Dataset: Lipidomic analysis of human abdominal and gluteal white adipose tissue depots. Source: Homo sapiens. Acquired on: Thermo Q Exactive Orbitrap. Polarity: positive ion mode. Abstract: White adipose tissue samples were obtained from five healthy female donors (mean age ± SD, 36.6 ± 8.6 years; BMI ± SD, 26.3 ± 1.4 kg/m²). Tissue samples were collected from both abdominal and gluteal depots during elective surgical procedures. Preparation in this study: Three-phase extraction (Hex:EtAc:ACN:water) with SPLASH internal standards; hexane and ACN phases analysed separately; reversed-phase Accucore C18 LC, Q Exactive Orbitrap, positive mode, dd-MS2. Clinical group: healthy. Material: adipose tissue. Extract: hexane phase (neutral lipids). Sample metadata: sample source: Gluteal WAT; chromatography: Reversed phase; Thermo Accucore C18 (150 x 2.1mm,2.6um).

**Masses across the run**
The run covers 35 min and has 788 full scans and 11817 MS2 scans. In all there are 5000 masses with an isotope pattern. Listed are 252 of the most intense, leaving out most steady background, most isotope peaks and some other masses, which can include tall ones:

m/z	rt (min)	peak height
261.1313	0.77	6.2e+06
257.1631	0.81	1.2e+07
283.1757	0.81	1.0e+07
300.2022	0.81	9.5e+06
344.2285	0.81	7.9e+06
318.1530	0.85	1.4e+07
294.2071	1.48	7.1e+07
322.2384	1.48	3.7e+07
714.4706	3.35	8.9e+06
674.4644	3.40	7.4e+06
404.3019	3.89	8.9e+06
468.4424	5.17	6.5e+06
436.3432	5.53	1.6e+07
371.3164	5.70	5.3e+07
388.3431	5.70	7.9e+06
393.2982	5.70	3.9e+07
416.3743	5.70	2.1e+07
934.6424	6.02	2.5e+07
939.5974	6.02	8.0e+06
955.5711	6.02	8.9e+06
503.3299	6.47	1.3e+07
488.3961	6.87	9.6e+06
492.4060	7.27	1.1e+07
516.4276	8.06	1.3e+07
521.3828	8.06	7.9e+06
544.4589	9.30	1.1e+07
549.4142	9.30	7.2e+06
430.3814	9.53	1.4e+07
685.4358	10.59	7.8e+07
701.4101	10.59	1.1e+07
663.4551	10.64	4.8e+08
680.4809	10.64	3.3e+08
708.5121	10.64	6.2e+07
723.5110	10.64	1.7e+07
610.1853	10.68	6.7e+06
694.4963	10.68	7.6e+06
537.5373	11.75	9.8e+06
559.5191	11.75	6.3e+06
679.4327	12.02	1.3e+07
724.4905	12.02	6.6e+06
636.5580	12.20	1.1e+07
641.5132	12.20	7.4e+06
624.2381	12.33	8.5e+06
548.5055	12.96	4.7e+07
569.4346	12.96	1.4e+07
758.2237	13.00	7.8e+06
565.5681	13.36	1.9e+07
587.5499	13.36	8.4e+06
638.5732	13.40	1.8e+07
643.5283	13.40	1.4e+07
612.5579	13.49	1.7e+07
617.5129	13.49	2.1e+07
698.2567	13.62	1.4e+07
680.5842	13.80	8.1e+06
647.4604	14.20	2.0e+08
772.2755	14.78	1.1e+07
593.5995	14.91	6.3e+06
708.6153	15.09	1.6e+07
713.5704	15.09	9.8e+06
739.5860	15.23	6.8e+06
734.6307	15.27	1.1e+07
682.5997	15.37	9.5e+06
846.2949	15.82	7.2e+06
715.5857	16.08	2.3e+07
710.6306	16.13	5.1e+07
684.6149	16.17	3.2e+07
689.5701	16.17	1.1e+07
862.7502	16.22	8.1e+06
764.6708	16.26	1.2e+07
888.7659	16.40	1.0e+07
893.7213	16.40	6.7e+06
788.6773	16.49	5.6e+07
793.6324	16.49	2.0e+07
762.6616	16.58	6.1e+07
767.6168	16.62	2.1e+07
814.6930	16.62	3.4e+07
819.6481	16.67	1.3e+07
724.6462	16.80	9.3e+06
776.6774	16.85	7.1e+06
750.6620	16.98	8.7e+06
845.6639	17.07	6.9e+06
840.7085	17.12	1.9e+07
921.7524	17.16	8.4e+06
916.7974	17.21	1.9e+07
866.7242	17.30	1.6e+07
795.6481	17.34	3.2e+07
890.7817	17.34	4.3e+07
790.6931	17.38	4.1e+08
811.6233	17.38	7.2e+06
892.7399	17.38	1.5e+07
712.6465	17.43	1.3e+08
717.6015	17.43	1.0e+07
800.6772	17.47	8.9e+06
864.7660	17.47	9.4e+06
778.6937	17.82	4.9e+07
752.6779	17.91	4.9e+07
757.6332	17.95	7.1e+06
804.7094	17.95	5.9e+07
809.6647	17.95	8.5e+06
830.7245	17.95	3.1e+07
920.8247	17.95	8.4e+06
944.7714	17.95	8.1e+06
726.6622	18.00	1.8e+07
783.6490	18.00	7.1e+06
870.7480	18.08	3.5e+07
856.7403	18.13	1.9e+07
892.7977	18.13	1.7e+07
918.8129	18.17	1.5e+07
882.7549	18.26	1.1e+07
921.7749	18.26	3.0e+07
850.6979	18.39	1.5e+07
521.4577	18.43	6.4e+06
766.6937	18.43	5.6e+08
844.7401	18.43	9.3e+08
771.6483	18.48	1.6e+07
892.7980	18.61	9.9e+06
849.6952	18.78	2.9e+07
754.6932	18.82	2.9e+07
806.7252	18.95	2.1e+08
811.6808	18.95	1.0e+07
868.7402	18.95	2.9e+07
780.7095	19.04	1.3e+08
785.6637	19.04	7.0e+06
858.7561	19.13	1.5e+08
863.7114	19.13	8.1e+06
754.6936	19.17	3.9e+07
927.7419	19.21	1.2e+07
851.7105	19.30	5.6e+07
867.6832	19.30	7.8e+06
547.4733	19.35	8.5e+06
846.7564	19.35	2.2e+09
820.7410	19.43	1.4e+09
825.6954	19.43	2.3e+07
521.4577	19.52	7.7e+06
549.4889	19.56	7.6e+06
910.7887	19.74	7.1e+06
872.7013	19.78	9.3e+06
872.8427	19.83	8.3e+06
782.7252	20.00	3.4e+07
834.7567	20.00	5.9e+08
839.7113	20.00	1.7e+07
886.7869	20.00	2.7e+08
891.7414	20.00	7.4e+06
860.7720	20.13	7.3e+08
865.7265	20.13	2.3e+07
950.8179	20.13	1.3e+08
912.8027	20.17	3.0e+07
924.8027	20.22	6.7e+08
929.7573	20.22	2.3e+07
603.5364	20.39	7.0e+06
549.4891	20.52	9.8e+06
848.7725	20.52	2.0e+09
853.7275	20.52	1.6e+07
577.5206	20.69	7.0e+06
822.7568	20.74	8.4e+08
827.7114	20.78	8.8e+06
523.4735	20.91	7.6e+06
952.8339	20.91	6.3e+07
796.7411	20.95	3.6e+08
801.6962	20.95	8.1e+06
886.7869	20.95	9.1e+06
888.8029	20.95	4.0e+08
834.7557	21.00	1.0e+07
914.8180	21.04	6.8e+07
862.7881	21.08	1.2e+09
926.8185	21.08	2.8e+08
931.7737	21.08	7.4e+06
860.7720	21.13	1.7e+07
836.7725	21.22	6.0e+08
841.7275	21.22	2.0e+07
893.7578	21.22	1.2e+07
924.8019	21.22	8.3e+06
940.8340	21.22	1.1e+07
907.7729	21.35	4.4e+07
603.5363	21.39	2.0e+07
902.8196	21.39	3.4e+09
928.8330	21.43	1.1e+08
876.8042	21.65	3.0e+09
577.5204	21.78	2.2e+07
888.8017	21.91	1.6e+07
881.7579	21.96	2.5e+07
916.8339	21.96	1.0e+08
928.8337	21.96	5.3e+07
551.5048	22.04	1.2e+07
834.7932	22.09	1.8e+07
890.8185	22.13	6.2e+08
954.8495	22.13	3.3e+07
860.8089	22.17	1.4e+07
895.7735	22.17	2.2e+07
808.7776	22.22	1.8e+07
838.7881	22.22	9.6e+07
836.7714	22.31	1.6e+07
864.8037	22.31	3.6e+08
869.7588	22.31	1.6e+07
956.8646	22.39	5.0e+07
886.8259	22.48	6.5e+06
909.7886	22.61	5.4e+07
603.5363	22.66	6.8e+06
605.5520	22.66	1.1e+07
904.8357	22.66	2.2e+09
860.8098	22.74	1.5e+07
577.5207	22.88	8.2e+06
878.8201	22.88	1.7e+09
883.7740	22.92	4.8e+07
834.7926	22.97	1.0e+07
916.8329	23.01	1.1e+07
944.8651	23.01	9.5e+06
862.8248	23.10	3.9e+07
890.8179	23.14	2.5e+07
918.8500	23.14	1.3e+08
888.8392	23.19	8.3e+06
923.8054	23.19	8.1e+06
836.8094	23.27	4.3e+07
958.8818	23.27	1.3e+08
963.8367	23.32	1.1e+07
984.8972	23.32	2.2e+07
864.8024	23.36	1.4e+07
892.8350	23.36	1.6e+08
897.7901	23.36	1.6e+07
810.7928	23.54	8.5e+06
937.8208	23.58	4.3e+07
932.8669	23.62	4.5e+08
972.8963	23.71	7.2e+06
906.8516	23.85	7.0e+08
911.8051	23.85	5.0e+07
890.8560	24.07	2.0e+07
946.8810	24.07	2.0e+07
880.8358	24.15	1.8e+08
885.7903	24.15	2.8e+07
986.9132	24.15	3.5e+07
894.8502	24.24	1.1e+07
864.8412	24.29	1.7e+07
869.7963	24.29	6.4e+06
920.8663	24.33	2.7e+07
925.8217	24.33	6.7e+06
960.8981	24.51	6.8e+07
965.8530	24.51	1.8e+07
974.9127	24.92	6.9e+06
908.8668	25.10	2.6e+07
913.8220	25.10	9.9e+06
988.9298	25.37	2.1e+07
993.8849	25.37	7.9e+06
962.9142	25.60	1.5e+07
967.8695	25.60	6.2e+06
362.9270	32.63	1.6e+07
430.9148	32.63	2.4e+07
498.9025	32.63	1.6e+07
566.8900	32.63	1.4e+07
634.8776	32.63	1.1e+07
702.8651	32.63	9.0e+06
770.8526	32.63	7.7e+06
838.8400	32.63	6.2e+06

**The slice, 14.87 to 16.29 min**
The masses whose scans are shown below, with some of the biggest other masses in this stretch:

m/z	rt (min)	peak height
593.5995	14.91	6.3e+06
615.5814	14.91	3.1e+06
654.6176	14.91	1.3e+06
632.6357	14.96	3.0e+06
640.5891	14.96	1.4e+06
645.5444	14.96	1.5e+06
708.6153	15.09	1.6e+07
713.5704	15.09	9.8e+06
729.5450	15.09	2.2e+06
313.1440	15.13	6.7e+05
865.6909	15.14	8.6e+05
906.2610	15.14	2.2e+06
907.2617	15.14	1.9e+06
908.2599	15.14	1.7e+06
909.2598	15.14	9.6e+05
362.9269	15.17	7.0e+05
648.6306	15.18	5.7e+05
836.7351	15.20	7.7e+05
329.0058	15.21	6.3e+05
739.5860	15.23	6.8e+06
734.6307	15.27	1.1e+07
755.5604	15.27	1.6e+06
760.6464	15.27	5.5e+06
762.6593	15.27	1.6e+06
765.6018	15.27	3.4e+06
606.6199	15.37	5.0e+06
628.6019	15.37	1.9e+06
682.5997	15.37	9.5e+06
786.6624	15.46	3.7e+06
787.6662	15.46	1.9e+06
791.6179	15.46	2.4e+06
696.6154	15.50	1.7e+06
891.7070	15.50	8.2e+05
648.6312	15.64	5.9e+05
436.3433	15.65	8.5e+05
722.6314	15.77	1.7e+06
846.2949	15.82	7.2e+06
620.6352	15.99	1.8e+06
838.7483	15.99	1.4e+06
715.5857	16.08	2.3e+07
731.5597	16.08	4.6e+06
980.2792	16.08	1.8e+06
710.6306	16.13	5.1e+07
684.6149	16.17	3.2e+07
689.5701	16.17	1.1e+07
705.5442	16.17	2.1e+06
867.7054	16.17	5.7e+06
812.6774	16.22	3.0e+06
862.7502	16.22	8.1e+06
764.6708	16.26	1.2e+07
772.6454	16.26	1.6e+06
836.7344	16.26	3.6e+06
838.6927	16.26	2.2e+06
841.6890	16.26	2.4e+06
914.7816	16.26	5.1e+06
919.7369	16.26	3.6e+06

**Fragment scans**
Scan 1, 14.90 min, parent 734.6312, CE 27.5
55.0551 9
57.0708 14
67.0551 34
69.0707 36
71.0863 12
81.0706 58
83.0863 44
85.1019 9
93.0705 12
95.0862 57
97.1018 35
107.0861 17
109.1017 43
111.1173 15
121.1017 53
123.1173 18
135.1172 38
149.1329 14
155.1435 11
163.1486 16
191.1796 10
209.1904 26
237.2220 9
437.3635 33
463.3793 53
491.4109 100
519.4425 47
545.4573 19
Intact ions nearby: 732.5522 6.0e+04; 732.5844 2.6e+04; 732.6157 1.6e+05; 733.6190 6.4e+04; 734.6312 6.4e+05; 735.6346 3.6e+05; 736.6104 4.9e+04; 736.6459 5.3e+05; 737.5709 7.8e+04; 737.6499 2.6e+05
Level 3: TG 42:3 | C45H80O6 | [M+NH4]+.
Fragment ions:
  519.4425 C33H59O4+
  491.4109 C31H55O4+
  463.3793 C29H51O4+
  437.3635 C27H49O4+
  237.2220 C16H29O+
  209.1904 C14H25O+
  191.1796 C14H23+
  163.1486 C12H19+
  155.1435 C10H19O+
  111.1173 C8H15+
  109.1017 C8H13+
  107.0861 C8H11+
  97.1018 C7H13+
  95.0862 C7H11+
  93.0705 C7H9+
  85.1019 C6H13+
  83.0863 C6H11+
  81.0706 C6H9+
  71.0863 C5H11+
  69.0707 C5H9+
  67.0551 C5H7+
  57.0708 C4H9+
  55.0551 C4H7+

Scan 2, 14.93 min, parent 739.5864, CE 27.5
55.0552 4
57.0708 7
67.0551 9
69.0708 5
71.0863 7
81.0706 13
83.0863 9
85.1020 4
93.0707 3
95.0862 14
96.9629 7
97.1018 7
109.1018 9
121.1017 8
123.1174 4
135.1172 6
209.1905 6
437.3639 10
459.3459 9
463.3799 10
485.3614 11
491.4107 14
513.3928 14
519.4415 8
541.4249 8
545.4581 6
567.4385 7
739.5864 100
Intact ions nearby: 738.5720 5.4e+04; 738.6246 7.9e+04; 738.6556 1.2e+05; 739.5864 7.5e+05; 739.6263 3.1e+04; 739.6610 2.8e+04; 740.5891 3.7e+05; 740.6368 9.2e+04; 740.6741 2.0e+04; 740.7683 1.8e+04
Comes out with scan 1, and the two masses fit one molecule, C45H80O6, as [M+NH4]+ there and [M+Na]+ here. The ion is then C45H80NaO6+.
Fragment ions:
  739.5864 C45H80NaO6+ precursor
  541.4249 C33H58NaO4+
  519.4415 C31H60NaO4+
  513.3928 C31H54NaO4+
  485.3614 C29H50NaO4+
  459.3459 C27H48NaO4+
  209.1905 C14H25O+
  109.1018 C8H13+
  97.1018 C7H13+
  95.0862 C7H11+
  93.0707 C7H9+
  85.1020 C6H13+
  83.0863 C6H11+
  81.0706 C6H9+
  71.0863 C5H11+
  69.0708 C5H9+
  67.0551 C5H7+
  57.0708 C4H9+
  55.0552 C4H7+

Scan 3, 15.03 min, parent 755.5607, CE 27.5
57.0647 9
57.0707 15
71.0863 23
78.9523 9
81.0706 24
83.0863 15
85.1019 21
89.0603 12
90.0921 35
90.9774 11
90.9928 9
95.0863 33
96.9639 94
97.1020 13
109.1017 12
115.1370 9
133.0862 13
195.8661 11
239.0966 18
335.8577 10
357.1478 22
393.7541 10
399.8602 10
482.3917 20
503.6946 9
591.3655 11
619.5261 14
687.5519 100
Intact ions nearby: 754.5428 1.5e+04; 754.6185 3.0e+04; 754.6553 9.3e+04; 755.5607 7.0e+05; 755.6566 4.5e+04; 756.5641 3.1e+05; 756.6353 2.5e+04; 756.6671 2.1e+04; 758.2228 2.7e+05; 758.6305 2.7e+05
Elutes with scan 1, and the two masses fit one molecule, C45H80O6, as [M+NH4]+ there and [M+K]+ here. So this ion is probably C45H80KO6+.

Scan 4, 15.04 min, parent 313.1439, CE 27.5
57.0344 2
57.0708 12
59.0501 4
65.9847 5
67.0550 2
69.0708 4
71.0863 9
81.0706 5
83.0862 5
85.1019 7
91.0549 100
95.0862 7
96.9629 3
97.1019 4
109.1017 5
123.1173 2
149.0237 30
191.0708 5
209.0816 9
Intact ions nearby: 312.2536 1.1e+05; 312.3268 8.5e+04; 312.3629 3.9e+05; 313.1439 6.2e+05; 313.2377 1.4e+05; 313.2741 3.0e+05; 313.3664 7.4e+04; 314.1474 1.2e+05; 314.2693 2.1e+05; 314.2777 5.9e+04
[M+H]+ of C19H20O4; probably Benzyl butyl phthalate, CCCCOC(=O)c1ccccc1C(=O)OCc1ccccc1 or a near isomer. (p = 0.89) Likely class: Benzene and substituted derivatives. The spectrum may be mixed.
Fragment ions:
  209.0816 C11H13O4+
  191.0708 C11H11O3+
  149.0237 C8H5O3+
  109.1017 C8H13+
  97.1019 C7H13+
  95.0862 C7H11+
  91.0549 C7H7+
  85.1019 C6H13+
  83.0862 C6H11+
  81.0706 C6H9+
  71.0863 C5H11+
  57.0708 C4H9+

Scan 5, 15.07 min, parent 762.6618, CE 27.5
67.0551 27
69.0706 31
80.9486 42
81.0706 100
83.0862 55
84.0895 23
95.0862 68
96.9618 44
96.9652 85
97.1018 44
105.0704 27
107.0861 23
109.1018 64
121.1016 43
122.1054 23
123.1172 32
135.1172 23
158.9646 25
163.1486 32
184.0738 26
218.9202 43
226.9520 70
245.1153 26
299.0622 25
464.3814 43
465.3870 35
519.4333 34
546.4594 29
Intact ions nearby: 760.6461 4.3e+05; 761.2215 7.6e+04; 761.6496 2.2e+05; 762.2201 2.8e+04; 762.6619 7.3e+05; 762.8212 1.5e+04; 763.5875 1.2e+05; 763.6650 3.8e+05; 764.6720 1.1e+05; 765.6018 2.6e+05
Best ion formula, uncertain: C47H88NO6+.

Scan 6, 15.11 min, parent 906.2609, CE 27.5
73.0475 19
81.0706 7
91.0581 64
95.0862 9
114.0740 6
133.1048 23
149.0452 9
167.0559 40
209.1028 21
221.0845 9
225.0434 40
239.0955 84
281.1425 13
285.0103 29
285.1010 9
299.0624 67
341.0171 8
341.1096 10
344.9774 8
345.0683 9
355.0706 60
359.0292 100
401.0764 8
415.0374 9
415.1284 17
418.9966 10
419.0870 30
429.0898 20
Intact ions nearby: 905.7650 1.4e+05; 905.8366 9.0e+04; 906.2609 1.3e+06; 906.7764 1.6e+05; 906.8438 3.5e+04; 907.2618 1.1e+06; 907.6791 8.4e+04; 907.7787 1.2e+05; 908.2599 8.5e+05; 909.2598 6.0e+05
Likely siloxane background ion. (p = 0.95)

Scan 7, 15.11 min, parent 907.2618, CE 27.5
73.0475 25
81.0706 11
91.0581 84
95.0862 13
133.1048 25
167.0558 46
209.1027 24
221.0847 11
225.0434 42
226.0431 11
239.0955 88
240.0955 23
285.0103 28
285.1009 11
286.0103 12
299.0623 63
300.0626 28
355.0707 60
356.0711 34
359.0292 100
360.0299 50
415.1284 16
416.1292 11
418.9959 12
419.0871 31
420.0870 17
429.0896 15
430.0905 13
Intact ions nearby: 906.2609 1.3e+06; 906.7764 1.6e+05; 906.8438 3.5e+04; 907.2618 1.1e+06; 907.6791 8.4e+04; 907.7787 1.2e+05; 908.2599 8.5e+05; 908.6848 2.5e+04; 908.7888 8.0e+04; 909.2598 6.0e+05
Likely siloxane background ion. (p = 0.95)

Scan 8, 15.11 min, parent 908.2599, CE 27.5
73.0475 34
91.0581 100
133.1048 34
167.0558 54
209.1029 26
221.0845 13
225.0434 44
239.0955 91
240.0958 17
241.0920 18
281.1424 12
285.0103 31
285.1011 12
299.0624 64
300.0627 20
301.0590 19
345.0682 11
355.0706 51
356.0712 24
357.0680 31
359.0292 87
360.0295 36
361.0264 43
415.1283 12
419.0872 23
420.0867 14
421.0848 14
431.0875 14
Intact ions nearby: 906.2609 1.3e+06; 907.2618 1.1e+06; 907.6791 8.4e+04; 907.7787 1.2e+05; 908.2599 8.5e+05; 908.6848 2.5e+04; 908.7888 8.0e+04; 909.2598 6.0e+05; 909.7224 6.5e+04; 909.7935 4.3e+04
Likely siloxane background ion. A better scan would help confirm this. (p = 0.93)

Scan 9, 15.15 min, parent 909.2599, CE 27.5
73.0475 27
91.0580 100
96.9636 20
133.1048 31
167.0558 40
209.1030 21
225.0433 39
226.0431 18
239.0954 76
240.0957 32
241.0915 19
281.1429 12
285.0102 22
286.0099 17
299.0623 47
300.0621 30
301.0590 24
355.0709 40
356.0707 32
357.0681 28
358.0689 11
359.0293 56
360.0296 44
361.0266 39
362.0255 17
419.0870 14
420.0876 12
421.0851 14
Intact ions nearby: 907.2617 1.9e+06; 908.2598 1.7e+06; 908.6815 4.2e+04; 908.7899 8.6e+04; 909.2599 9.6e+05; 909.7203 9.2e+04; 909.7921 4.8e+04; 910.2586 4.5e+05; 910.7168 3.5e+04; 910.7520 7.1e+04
No annotation.

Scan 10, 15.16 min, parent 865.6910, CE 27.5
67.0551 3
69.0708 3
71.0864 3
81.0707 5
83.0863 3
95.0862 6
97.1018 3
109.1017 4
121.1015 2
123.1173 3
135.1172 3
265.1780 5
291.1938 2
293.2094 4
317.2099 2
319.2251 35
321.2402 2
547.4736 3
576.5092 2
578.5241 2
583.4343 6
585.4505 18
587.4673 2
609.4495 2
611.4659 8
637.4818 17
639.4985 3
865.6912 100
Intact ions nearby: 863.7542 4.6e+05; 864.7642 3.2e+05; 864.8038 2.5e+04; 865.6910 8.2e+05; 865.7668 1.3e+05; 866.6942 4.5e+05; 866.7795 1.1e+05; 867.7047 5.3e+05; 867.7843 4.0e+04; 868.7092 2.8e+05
Best ion formula, uncertain: C53H94NaO7+.
Fragment ions:
  865.6912 C53H94NaO7+ precursor
  639.4985 C39H68NaO5+
  637.4818 C39H66NaO5+
  611.4659 C37H64NaO5+
  587.4673 C35H64NaO5+
  585.4505 C35H62NaO5+
  319.2251 C18H32NaO3+
  317.2099 C18H30NaO3+
  293.2094 C16H30NaO3+
  291.1938 C16H28NaO3+
  265.1780 C14H26NaO3+
  109.1017 C8H13+
  97.1018 C7H13+
  95.0862 C7H11+
  83.0863 C6H11+
  81.0707 C6H9+
  71.0864 C5H11+
  69.0708 C5H9+
  67.0551 C5H7+

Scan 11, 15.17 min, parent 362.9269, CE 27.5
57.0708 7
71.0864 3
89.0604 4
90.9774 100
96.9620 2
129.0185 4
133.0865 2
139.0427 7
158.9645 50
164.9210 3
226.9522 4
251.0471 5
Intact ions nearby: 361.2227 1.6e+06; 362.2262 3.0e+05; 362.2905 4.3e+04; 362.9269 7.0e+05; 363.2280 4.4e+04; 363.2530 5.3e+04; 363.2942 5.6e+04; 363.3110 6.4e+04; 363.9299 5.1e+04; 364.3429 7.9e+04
Likely salt cluster ion. (p = 0.94)

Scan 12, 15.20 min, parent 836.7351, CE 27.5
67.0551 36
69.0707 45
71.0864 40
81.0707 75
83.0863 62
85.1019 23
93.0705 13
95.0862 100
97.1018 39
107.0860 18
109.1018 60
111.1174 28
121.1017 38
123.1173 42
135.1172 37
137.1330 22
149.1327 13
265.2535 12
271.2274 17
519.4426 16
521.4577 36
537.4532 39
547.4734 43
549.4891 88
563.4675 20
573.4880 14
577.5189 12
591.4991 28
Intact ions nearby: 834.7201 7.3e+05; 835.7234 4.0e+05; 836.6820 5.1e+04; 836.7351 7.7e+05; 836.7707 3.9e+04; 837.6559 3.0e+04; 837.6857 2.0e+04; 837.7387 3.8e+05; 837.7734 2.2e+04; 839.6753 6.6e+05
Best ion formula, uncertain: C51H98NO7+.
Fragment ions:
  549.4891 C35H65O4+
  547.4734 C35H63O4+
  537.4532 C33H61O5+
  521.4577 C33H61O4+
  519.4426 C33H59O4+
  271.2274 C16H31O3+
  265.2535 C18H33O+
  137.1330 C10H17+
  111.1174 C8H15+
  109.1018 C8H13+
  107.0860 C8H11+
  97.1018 C7H13+
  95.0862 C7H11+
  93.0705 C7H9+
  85.1019 C6H13+
  83.0863 C6H11+
  81.0707 C6H9+
  71.0864 C5H11+
  69.0707 C5H9+
  67.0551 C5H7+

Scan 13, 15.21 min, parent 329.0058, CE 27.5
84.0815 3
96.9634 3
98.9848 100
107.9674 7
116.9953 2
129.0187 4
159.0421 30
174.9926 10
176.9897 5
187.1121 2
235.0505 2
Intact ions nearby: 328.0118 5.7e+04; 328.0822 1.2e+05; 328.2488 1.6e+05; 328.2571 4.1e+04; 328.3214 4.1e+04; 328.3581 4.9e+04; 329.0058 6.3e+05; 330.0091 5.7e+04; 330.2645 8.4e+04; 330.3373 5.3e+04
Best ion formula, uncertain: C9H19Cl3O4P+. (p = 0.86) Likely class: Organic phosphoric acids and derivatives. The selected precursor is its M+2 isotope peak.

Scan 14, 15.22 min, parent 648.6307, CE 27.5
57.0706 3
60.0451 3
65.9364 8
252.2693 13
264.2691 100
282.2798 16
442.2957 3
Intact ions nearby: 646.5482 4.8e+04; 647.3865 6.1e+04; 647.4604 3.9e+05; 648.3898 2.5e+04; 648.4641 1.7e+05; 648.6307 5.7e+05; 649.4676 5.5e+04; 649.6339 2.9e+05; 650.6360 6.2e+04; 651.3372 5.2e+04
[M+H]+ of Cer 18:1;O2/24:1, C42H81NO3 (rule-based lipid annotation). Double-bond positions are not determined.
Fragment ions:
  282.2798 C18H36NO+
  264.2691 C18H34N+
  252.2693 C17H34N+

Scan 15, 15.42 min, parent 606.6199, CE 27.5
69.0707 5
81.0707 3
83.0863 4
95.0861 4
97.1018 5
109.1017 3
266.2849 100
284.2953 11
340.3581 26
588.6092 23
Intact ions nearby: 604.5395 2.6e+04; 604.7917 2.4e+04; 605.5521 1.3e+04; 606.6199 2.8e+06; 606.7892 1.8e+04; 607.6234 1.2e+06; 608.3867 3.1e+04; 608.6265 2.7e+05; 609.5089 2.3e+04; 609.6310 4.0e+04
Ion formula C40H80NO2+; adduct and structure open. (p = 1.00). Likely class: Sphingolipids.
Fragment ions:
  588.6092 C40H78NO+ loss of H2O
  340.3581 C22H46NO+
  284.2953 C18H38NO+
  266.2849 C18H36N+
  97.1018 C7H13+
  83.0863 C6H11+
  69.0707 C5H9+

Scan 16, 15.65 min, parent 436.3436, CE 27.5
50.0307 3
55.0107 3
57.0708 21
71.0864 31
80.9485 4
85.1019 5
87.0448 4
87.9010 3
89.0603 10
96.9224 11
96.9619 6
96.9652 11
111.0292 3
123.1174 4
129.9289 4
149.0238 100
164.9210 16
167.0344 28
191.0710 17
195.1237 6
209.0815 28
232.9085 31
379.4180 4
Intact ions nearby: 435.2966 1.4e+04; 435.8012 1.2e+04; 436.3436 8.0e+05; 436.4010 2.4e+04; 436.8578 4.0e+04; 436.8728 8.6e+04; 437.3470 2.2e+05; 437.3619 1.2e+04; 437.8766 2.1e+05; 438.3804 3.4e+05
[M+NH4]+ of C26H42O4; a weak lead is Diisononyl phthalate, CC(C)CCCCCCOC(=O)c1ccccc1C(=O)OCCCCCCC(C)C or something close to it. (p = 0.67). Likely class: Benzene and substituted derivatives.
Fragment ions:
  209.0815 C11H13O4+
  191.0710 C11H11O3+
  167.0344 C8H7O4+
  149.0238 C8H5O3+
  85.1019 C6H13+
  71.0864 C5H11+
  57.0708 C4H9+
Structure candidates for C26H42O4 [M+NH4]+, most likely first:
  Diisononyl phthalate, CC(C)CCCCCCOC(=O)c1ccccc1C(=O)OCCCCCCC(C)C (27%)
  3-O-pentadecyl 1-O-propyl benzene-1,3-dicarboxylate, CCCCCCCCCCCCCCCOC(=O)c1cccc(C(=O)OCCC)c1 (3%)
  Dinonyl phthalate, CCCCCCCCCOC(=O)c1ccccc1C(=O)OCCCCCCCCC (3%)
  Octyl decyl phthalate, CCCCCCCCCCOC(=O)c1ccccc1C(=O)OCCCCCCCC (3%)
  none of these (64%)

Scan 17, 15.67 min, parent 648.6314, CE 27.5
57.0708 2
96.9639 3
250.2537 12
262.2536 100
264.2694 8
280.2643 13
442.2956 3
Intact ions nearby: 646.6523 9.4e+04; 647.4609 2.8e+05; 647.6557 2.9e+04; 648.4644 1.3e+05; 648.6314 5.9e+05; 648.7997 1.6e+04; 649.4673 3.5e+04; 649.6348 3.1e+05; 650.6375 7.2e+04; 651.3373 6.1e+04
Ion formula C42H82NO3+; adduct and structure open. (p = 1.00).
Fragment ions:
  280.2643 C18H34NO+
  264.2694 C18H34N+
  262.2536 C18H32N+
  250.2537 C17H32N+

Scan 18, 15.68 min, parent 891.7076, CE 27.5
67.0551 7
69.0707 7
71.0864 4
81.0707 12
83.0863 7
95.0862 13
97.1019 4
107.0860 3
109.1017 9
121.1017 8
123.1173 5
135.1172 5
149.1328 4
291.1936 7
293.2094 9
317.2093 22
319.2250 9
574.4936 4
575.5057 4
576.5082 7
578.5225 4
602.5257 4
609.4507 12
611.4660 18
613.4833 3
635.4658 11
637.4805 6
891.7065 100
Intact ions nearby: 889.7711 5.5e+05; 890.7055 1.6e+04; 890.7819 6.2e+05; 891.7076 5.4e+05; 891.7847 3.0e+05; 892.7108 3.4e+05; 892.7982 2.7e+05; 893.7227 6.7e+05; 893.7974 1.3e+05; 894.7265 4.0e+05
Best ion formula, uncertain: C55H96NaO7+.
Fragment ions:
  891.7065 C55H96NaO7+ precursor
  635.4658 C39H64NaO5+
  613.4833 C37H66NaO5+
  611.4660 C37H64NaO5+
  609.4507 C37H62NaO5+
  319.2250 C18H32NaO3+
  317.2093 C18H30NaO3+
  293.2094 C16H30NaO3+
  291.1936 C16H28NaO3+
  109.1017 C8H13+
  107.0860 C8H11+
  97.1019 C7H13+
  95.0862 C7H11+
  83.0863 C6H11+
  81.0707 C6H9+
  71.0864 C5H11+
  69.0707 C5H9+
  67.0551 C5H7+

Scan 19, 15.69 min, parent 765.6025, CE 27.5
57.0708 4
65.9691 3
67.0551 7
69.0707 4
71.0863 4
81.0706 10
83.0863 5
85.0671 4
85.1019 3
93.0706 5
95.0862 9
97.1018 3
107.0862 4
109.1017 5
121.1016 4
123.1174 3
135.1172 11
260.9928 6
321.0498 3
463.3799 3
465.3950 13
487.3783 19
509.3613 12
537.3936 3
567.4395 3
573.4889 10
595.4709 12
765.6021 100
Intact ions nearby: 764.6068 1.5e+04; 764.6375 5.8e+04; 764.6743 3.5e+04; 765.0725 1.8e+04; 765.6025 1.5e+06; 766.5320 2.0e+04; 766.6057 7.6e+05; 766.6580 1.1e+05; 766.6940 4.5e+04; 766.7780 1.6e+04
Best ion formula, uncertain: C47H82NaO6+. (p = 0.58).
Fragment ions:
  765.6021 C47H82NaO6+ precursor
  595.4709 C37H64NaO4+
  567.4395 C35H60NaO4+
  537.3936 C33H54NaO4+
  509.3613 C31H50NaO4+
  487.3783 C29H52NaO4+
  109.1017 C8H13+
  107.0862 C8H11+
  97.1018 C7H13+
  95.0862 C7H11+
  93.0706 C7H9+
  85.1019 C6H13+
  83.0863 C6H11+
  81.0706 C6H9+
  71.0863 C5H11+
  69.0707 C5H9+
  67.0551 C5H7+
  57.0708 C4H9+

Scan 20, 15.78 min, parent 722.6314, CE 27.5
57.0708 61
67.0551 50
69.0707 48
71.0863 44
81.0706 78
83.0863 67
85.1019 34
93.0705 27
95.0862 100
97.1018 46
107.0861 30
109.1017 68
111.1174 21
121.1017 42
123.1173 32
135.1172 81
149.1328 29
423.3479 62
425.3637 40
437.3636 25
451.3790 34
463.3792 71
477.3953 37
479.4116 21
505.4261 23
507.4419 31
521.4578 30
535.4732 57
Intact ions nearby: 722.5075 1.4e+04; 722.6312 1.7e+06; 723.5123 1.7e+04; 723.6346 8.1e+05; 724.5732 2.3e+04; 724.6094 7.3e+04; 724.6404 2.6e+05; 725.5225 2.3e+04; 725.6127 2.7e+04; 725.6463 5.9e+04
[M+NH4]+ of TG 41:2, C44H80O6 (rule-based lipid annotation). Only the total of carbons and double bonds is known.
Fragment ions:
  535.4732 C34H63O4+
  521.4578 C33H61O4+
  507.4419 C32H59O4+
  505.4261 C32H57O4+
  479.4116 C30H55O4+
  477.3953 C30H53O4+
  463.3792 C29H51O4+
  451.3790 C28H51O4+
  437.3636 C27H49O4+
  425.3637 C26H49O4+
  423.3479 C26H47O4+
  111.1174 C8H15+
  109.1017 C8H13+
  107.0861 C8H11+
  97.1018 C7H13+
  95.0862 C7H11+
  93.0705 C7H9+
  85.1019 C6H13+
  83.0863 C6H11+
  81.0706 C6H9+
  71.0863 C5H11+
  69.0707 C5H9+
  67.0551 C5H7+
  57.0708 C4H9+

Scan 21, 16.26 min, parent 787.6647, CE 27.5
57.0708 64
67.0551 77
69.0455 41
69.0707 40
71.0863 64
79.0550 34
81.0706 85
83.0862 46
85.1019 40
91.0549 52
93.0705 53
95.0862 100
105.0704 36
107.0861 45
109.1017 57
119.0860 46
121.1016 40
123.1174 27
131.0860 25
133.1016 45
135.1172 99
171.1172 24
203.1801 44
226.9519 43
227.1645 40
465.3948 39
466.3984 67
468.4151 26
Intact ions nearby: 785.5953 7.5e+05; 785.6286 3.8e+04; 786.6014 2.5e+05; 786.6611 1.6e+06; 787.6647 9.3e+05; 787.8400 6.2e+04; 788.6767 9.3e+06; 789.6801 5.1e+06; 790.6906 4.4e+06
Best ion formula, uncertain: C49H88NO6+.

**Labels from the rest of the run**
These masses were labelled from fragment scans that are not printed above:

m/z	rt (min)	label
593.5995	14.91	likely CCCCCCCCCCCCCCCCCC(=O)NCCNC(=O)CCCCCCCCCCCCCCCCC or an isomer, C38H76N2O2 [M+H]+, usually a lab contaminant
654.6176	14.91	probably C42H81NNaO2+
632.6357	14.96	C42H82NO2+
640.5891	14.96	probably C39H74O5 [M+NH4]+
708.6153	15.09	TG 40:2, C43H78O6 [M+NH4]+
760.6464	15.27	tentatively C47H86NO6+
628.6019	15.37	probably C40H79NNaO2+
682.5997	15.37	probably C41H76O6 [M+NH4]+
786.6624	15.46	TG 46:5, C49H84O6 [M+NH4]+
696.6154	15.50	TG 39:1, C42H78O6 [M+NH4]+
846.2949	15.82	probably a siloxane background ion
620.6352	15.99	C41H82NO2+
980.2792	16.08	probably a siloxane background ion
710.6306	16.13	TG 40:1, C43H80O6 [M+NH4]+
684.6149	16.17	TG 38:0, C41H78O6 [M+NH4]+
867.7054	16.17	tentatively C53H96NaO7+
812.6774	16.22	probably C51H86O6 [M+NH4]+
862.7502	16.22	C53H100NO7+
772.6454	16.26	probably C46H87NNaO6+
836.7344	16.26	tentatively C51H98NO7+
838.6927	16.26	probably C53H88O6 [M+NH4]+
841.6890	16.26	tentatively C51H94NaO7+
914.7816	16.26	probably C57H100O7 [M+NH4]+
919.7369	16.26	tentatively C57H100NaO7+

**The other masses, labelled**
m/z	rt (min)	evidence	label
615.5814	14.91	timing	probably [M+Na]+ of the molecule that gives 593.5995 (C38H76N2O2), usually a lab contaminant
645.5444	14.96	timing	probably [M+Na]+ of the molecule that gives 640.5891 (C39H74O5)
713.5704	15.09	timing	probably [M+Na]+ of the molecule that gives 708.6153 (TG 40:2)
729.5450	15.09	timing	probably [M+K]+ of the molecule that gives 708.6153 (TG 40:2)
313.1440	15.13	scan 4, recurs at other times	likely Benzyl butyl phthalate or an isomer, C19H20O4 [M+H]+ (the spectrum may be mixed), usually a lab contaminant (perhaps background, or a peak's tail)
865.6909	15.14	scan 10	tentatively C53H94NaO7+
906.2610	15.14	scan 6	probably a siloxane background ion
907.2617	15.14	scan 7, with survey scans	probably an isotope peak of 906.2610
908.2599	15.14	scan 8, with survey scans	probably an isotope peak of 906.2610
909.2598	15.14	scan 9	unlabelled
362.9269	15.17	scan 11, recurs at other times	probably a salt cluster ion (perhaps background, or a peak's tail)
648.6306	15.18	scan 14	Cer 18:1;O2/24:1, C42H81NO3 [M+H]+
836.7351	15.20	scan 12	tentatively C51H98NO7+
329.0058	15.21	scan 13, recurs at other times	perhaps an isotope peak of C9H19Cl3O4P+ (perhaps background, or a peak's tail)
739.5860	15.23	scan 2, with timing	probably [M+Na]+ of the molecule that gives 734.6307 (TG 42:3)
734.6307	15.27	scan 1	TG 42:3, C45H80O6 [M+NH4]+
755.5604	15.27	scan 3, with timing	probably [M+K]+ of the molecule that gives 734.6307 (TG 42:3)
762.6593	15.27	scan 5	tentatively C47H88NO6+
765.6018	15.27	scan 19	tentatively C47H82NaO6+
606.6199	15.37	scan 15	C40H80NO2+
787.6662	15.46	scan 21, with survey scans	probably an isotope peak of 786.6624
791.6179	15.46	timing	probably [M+Na]+ of the molecule that gives 786.6624 (TG 46:5)
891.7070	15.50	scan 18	tentatively C55H96NaO7+
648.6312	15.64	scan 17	C42H82NO3+
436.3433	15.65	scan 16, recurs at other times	tentatively Diisononyl phthalate or an isomer, C26H42O4 [M+NH4]+, usually a lab contaminant (perhaps background, or a peak's tail)
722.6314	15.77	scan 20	TG 41:2, C44H80O6 [M+NH4]+
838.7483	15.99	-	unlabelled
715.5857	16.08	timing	probably [M+Na]+ of the molecule that gives 710.6306 (TG 40:1)
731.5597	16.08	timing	probably [M+K]+ of the molecule that gives 710.6306 (TG 40:1)
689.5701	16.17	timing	probably [M+Na]+ of the molecule that gives 684.6149 (TG 38:0)
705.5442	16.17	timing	probably [M+K]+ of the molecule that gives 684.6149 (TG 38:0)
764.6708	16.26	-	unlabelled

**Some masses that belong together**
- At 14.91 min, 2 masses probably come from one molecule, likely CCCCCCCCCCCCCCCCCC(=O)NCCNC(=O)CCCCCCCCCCCCCCCCC or an isomer (C38H76N2O2), usually a lab contaminant: 593.5995 [M+H]+ and 615.5814 [M+Na]+.
- At 14.96 min, 2 masses probably come from one molecule, C39H74O5: 640.5891 [M+NH4]+ and 645.5444 [M+Na]+.
- At 15.09 min, 3 masses probably come from one molecule, TG 40:2 (C43H78O6): 708.6153 [M+NH4]+, 713.5704 [M+Na]+ and 729.5450 [M+K]+.
- At 15.27 min, 3 masses probably come from one molecule, TG 42:3 (C45H80O6): 734.6307 [M+NH4]+, 739.5860 [M+Na]+ and 755.5604 [M+K]+.
- At 15.46 min, 2 masses probably come from one molecule, TG 46:5 (C49H84O6): 786.6624 [M+NH4]+ and 791.6179 [M+Na]+.
- At 16.13 min, 3 masses probably come from one molecule, TG 40:1 (C43H80O6): 710.6306 [M+NH4]+, 715.5857 [M+Na]+ and 731.5597 [M+K]+.
- At 16.17 min, 3 masses probably come from one molecule, TG 38:0 (C41H78O6): 684.6149 [M+NH4]+, 689.5701 [M+Na]+ and 705.5442 [M+K]+.